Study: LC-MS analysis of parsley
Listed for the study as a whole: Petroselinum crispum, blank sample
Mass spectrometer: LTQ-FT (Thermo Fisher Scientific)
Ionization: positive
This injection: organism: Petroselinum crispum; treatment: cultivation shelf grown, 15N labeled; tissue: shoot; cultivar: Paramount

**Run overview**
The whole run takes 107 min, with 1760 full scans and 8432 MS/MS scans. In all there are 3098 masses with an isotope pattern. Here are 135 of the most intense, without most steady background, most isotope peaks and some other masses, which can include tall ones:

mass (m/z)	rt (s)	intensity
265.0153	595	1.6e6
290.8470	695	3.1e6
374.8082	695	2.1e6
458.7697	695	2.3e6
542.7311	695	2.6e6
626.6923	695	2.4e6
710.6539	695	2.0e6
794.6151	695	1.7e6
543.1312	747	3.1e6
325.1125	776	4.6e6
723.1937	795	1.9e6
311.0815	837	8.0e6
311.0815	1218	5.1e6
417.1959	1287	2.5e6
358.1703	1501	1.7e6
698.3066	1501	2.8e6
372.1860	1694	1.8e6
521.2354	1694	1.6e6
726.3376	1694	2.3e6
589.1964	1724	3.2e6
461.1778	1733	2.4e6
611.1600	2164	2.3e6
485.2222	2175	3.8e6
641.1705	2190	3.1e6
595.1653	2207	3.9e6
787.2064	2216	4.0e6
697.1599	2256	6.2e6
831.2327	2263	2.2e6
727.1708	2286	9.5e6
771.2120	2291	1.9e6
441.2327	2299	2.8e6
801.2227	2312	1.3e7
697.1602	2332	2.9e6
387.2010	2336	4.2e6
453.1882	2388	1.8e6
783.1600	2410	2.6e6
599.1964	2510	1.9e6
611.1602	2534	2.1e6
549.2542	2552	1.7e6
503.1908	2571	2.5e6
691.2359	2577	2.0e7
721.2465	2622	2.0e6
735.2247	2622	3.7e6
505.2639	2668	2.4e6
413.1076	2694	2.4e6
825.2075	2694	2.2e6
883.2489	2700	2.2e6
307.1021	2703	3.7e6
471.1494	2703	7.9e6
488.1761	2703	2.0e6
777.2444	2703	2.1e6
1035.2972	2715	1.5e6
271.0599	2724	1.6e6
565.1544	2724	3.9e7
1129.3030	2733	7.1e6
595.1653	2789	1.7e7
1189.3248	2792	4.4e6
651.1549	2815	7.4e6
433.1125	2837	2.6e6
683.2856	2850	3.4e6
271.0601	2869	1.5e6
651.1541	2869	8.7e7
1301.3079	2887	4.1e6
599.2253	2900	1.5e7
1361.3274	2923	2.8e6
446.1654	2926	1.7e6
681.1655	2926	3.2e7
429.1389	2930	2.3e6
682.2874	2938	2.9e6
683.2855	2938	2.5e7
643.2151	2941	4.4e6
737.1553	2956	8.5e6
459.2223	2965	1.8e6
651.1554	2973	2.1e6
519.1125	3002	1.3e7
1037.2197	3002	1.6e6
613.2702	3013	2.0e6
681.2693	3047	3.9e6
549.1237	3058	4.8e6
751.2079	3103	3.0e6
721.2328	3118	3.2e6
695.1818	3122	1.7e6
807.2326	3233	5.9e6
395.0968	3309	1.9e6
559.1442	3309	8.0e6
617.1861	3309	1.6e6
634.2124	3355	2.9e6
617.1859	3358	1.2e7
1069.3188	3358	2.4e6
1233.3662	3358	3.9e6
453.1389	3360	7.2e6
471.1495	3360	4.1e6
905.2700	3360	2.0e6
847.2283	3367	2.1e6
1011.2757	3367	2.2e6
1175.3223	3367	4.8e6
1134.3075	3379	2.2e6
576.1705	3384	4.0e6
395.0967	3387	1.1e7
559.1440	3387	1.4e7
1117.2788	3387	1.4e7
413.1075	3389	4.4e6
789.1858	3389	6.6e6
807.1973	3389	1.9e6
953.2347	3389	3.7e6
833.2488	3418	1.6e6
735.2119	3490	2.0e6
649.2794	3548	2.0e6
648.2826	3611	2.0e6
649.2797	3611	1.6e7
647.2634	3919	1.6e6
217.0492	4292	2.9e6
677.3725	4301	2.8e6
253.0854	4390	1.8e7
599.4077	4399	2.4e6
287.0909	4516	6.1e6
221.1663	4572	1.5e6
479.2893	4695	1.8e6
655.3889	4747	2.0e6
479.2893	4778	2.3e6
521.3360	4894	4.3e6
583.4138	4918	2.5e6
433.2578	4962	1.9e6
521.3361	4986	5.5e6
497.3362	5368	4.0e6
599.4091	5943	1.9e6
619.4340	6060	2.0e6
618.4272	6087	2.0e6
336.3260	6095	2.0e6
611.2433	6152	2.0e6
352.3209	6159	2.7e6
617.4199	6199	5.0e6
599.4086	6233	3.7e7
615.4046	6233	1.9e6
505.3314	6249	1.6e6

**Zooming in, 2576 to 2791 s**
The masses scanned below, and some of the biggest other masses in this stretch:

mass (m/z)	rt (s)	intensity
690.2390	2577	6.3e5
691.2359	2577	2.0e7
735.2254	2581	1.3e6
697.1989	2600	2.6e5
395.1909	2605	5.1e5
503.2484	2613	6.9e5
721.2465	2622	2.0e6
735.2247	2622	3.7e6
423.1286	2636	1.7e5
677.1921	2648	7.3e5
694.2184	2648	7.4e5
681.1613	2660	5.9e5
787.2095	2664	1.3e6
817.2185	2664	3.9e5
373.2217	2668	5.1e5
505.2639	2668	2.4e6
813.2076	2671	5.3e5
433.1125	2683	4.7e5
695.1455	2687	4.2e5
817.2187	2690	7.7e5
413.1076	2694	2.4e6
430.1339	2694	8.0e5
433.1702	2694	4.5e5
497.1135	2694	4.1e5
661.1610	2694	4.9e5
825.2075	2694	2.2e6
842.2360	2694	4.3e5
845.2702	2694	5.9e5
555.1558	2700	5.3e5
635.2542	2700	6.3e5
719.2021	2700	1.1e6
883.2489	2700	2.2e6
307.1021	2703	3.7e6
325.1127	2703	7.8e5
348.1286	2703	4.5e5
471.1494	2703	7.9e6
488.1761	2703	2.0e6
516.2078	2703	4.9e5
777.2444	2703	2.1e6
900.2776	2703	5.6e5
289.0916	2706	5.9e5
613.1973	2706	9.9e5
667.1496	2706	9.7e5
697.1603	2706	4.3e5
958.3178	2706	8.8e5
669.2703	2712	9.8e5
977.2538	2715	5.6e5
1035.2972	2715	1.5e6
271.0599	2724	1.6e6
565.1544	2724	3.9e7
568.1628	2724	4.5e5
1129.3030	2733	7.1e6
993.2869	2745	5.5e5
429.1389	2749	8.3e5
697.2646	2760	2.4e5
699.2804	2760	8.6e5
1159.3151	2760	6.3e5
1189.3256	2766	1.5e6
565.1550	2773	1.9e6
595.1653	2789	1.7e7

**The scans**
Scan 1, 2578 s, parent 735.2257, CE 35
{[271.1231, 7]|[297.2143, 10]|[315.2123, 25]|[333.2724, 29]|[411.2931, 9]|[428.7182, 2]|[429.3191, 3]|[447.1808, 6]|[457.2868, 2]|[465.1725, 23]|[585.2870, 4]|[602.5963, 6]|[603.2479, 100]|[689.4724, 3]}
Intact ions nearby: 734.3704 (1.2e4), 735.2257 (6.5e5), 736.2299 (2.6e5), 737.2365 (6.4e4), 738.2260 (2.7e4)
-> Formula candidates: C25H45N4O17P2+ 0.27.

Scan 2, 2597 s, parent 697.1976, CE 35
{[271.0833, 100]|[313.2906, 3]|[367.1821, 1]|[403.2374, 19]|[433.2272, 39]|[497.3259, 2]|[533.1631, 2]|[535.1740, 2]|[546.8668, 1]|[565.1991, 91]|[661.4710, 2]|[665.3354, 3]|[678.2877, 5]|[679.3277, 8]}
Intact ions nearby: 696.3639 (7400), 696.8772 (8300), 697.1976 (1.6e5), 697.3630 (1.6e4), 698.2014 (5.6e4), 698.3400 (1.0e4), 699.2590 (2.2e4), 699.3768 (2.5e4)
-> Formula candidates: C23H43N2O18P2+ 0.35.

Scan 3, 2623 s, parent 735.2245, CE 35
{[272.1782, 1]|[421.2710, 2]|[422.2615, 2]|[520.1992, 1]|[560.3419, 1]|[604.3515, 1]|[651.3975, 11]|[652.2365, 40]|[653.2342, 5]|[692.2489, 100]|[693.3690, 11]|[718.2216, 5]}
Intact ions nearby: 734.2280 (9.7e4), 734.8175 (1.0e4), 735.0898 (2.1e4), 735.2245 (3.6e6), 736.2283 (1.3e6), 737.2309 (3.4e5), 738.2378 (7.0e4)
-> Formula candidates: C25H45N4O17P2+ 0.21.

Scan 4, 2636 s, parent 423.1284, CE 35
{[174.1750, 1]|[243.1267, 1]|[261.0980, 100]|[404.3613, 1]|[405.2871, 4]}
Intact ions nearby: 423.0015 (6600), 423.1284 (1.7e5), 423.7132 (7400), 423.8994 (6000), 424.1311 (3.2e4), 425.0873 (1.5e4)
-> Formula candidates: C20H23O10+ 0.80. If right, neutral C20H22O10, [M+H]+.

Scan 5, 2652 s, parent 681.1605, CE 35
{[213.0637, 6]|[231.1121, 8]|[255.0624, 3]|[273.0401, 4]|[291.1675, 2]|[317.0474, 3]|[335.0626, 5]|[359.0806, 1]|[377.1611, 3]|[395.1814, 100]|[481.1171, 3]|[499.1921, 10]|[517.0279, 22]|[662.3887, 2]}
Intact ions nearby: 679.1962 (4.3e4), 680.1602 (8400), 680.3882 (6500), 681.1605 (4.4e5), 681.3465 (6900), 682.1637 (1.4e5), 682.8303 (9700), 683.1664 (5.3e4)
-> Formula candidates: C35H31ClN2NaO9+ 0.09.

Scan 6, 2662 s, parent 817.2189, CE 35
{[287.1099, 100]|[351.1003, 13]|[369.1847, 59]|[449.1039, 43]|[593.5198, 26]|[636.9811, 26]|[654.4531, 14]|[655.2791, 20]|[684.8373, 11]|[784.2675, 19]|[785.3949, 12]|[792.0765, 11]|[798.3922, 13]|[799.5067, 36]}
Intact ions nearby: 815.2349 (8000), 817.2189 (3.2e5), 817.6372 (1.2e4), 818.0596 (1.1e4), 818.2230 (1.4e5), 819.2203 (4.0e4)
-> Best ion formula, uncertain: C38H41O20+.

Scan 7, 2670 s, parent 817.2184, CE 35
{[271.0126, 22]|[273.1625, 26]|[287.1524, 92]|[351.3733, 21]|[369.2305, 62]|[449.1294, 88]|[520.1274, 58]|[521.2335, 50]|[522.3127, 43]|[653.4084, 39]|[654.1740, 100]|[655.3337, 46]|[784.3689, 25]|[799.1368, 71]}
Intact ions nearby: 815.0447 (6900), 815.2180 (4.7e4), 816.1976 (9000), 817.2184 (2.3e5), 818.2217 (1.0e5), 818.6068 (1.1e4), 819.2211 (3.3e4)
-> Best ion formula, uncertain: C38H41O20+. A better scan would help confirm this. Much of the strong signal is not assigned to this ion.

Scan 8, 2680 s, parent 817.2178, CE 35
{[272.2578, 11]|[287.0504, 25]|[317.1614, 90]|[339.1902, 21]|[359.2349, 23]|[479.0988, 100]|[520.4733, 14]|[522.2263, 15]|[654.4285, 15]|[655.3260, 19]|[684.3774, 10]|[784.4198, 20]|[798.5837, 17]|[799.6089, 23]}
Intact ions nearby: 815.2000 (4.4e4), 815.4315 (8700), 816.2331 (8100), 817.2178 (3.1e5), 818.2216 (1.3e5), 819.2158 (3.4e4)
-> Best ion formula, uncertain: C38H41O20+. A better scan would help confirm this.

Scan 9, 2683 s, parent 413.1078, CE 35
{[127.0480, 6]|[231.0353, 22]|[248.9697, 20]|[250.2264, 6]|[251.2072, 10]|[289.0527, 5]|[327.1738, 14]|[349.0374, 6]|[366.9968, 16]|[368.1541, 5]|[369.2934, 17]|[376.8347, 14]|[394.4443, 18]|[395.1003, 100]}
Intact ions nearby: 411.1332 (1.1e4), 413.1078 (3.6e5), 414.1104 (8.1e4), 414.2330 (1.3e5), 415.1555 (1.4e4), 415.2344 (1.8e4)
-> Formula candidates: C19H17N4O7+ 0.09.

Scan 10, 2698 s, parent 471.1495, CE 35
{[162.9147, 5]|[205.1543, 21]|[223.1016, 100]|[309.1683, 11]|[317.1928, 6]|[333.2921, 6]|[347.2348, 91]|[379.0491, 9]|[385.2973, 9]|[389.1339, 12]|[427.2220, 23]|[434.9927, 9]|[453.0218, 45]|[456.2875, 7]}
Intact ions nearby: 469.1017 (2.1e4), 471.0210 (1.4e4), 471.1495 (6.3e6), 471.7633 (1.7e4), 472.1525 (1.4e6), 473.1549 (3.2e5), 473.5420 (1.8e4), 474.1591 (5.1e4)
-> Best ion formula, uncertain: C21H27O12+. Much of the strong signal is not assigned to this ion.

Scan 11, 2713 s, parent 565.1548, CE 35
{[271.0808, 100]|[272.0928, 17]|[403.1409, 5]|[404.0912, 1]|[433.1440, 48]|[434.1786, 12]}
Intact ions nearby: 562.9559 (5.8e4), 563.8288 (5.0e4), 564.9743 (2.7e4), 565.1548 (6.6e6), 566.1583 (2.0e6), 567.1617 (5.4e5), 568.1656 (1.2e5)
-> Best ion formula, uncertain: C26H29O14+. A better scan would help confirm this. Estimated probability 0.90.
Peak assignments:
- 271.0808 C12H15O7+

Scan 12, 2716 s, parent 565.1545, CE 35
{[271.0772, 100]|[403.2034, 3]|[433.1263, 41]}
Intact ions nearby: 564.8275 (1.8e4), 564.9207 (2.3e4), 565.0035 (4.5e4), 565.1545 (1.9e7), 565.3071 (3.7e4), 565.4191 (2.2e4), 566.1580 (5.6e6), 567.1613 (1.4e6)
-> Best ion formula, uncertain: C26H29O14+. A better scan would help confirm this.

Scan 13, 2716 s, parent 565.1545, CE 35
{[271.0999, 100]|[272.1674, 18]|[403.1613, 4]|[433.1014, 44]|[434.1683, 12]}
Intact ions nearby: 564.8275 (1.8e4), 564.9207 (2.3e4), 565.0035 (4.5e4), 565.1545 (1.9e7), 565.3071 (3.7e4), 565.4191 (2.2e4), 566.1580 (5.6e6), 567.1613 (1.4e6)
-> Best ion formula, uncertain: C26H29O14+. A better scan would help confirm this.

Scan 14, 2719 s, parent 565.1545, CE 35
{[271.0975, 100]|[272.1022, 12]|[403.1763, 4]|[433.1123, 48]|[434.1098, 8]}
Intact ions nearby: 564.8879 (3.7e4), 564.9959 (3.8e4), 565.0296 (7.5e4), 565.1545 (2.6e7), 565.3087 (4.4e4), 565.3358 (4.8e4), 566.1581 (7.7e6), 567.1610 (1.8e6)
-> The ion is C26H29O14+. Estimated probability 0.91.
Peak assignments:
- 433.1123 C21H21O10+
- 403.1763 C22H27O7+
- 271.0975 C16H15O4+

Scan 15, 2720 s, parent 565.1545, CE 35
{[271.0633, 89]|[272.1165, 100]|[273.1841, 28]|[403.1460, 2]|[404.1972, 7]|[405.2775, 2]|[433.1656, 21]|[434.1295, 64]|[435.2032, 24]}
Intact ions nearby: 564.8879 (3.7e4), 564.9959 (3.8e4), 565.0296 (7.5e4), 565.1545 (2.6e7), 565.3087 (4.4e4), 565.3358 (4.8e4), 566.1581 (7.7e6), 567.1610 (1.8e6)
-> Best ion formula, uncertain: C26H29O14+. A better scan would help confirm this. Much of the strong signal is not assigned to this ion.

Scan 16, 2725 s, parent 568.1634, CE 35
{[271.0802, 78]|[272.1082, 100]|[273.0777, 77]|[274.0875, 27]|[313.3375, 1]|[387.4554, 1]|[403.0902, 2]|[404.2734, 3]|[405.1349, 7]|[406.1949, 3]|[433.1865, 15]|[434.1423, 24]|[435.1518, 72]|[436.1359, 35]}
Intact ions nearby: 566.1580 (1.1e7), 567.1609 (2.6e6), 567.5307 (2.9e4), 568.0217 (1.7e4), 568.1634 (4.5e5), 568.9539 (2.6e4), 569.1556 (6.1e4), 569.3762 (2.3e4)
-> Formula candidates: C29H30NO9S+ 0.47; C25H30NO14+ 0.09.

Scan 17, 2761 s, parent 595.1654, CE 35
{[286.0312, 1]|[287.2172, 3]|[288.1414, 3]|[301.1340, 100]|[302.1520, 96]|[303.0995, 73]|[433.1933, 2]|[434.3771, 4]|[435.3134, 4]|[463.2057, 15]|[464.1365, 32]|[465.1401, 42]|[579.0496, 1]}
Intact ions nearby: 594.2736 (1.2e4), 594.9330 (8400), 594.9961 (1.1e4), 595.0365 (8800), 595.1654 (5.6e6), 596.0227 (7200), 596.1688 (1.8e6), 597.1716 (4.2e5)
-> Best ion formula, uncertain: C27H31O15+. A better scan would help confirm this.

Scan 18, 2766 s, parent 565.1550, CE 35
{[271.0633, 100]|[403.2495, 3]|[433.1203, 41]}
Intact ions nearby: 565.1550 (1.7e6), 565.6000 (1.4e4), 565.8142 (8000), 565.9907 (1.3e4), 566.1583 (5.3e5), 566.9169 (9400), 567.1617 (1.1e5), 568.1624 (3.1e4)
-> Best ion formula, uncertain: C26H29O14+. A better scan would help confirm this.

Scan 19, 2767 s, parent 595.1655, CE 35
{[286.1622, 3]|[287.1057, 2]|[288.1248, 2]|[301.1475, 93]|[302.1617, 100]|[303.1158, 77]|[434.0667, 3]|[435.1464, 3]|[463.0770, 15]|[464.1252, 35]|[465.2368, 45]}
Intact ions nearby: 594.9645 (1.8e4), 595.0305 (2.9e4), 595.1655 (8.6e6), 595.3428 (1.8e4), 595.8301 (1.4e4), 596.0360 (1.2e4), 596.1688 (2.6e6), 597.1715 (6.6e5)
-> Best ion formula, uncertain: C27H31O15+. A better scan would help confirm this. Much of the strong signal is not assigned to this ion.

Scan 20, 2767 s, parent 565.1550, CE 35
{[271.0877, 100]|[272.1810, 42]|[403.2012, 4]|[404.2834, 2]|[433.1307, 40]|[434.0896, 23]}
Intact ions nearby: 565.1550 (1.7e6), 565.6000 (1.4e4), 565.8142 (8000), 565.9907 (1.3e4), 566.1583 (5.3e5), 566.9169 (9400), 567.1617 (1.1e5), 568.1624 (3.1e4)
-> Best ion formula, uncertain: C26H29O14+. A better scan would help confirm this. Much of the strong signal is not assigned to this ion.

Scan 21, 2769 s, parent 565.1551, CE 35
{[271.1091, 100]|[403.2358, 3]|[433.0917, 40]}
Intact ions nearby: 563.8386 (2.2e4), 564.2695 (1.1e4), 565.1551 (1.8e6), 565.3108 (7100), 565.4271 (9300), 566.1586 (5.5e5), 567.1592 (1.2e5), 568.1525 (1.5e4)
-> Best ion formula, uncertain: C26H29O14+. A better scan would help confirm this.

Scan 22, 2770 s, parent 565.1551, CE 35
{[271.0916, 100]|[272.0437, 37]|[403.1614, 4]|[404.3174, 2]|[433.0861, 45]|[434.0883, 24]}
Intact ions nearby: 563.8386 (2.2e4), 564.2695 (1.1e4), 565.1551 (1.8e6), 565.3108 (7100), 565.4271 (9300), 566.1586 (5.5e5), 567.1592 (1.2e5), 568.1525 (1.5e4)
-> Best ion formula, uncertain: C26H29O14+. A better scan would help confirm this. Much of the strong signal is not assigned to this ion.

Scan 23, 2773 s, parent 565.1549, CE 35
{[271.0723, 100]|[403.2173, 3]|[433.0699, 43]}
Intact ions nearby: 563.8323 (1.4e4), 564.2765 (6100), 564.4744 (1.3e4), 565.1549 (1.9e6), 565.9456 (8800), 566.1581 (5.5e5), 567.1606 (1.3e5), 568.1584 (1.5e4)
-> Best ion formula, uncertain: C26H29O14+. A better scan would help confirm this. Much of the strong signal is not assigned to this ion.

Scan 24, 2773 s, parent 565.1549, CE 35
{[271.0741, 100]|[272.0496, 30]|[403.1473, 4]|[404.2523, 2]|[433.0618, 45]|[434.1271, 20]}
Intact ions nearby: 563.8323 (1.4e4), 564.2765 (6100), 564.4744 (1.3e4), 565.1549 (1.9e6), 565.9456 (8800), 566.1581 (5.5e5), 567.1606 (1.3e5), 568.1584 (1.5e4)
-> Best ion formula, uncertain: C26H29O14+. A better scan would help confirm this.

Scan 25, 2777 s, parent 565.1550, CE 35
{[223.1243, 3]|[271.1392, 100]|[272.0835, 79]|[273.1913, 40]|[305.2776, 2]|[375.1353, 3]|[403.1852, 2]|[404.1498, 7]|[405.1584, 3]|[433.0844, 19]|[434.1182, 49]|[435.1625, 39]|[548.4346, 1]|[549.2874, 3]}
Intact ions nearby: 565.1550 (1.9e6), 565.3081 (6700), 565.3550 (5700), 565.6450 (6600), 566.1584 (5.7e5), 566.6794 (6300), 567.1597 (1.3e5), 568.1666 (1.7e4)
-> Best ion formula, uncertain: C26H29O14+. A better scan would help confirm this.

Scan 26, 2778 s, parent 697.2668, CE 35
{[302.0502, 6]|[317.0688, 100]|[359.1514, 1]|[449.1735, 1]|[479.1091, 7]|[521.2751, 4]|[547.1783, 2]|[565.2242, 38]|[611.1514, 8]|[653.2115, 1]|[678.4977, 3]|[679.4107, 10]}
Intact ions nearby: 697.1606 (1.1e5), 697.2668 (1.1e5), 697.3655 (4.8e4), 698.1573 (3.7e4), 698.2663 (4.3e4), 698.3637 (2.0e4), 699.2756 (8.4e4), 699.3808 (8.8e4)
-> Precursor loses C5H8O4 to 565.2242. The spectrum may be mixed.

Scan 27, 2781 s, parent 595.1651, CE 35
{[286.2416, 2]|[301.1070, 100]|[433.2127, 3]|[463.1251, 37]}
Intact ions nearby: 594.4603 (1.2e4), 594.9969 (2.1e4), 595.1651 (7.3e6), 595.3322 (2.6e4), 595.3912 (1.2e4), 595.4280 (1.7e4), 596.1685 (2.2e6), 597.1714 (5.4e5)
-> Best ion formula, uncertain: C27H31O15+. A better scan would help confirm this. Estimated probability 0.90.
Peak assignments:
- 463.1251 C22H23O11+
- 301.1070 C17H17O5+

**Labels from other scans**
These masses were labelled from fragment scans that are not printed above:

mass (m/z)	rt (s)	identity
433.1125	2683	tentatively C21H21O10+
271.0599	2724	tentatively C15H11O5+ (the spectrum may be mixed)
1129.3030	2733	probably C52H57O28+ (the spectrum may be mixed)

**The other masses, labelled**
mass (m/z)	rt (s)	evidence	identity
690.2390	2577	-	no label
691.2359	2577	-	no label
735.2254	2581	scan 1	no label
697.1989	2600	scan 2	no label
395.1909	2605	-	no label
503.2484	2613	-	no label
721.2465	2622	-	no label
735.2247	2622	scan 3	no label
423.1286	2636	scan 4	no label
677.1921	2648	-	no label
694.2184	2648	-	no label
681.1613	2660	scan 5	no label
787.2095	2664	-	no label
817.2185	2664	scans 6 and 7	tentatively C38H41O20+
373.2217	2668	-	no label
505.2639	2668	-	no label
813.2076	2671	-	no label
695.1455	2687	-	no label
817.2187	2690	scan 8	tentatively C38H41O20+
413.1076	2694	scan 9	no label
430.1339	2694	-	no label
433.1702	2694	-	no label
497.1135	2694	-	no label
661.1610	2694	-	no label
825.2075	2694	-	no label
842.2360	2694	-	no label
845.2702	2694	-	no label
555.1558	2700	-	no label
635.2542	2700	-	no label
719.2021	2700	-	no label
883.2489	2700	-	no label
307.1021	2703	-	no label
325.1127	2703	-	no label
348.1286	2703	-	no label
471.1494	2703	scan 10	tentatively C21H27O12+ (the spectrum may be mixed), which with 488.1761 and 958.3178 fits [M+H]+ of C21H26O12
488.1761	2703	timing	probably [M+NH4]+ of the molecule that gives 471.1494 (tentatively C21H26O12)
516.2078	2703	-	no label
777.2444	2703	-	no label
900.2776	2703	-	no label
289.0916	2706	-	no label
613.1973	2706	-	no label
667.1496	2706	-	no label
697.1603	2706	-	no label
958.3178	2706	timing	probably [2M+NH4]+ of the molecule that gives 471.1494 (tentatively C21H26O12)
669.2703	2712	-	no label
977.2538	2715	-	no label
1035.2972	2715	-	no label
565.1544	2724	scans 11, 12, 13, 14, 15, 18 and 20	tentatively C26H29O14+
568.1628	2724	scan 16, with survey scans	probably an isotope peak of 565.1544
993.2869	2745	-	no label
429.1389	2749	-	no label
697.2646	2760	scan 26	no label
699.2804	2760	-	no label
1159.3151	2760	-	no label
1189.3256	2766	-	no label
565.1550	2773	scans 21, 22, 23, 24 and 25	tentatively C26H29O14+
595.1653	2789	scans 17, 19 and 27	tentatively C27H31O15+

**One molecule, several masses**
- At 2703 s, 3 masses probably come from one molecule, C21H26O12: 471.1494 [M+H]+, 488.1761 [M+NH4]+ and 958.3178 [2M+NH4]+.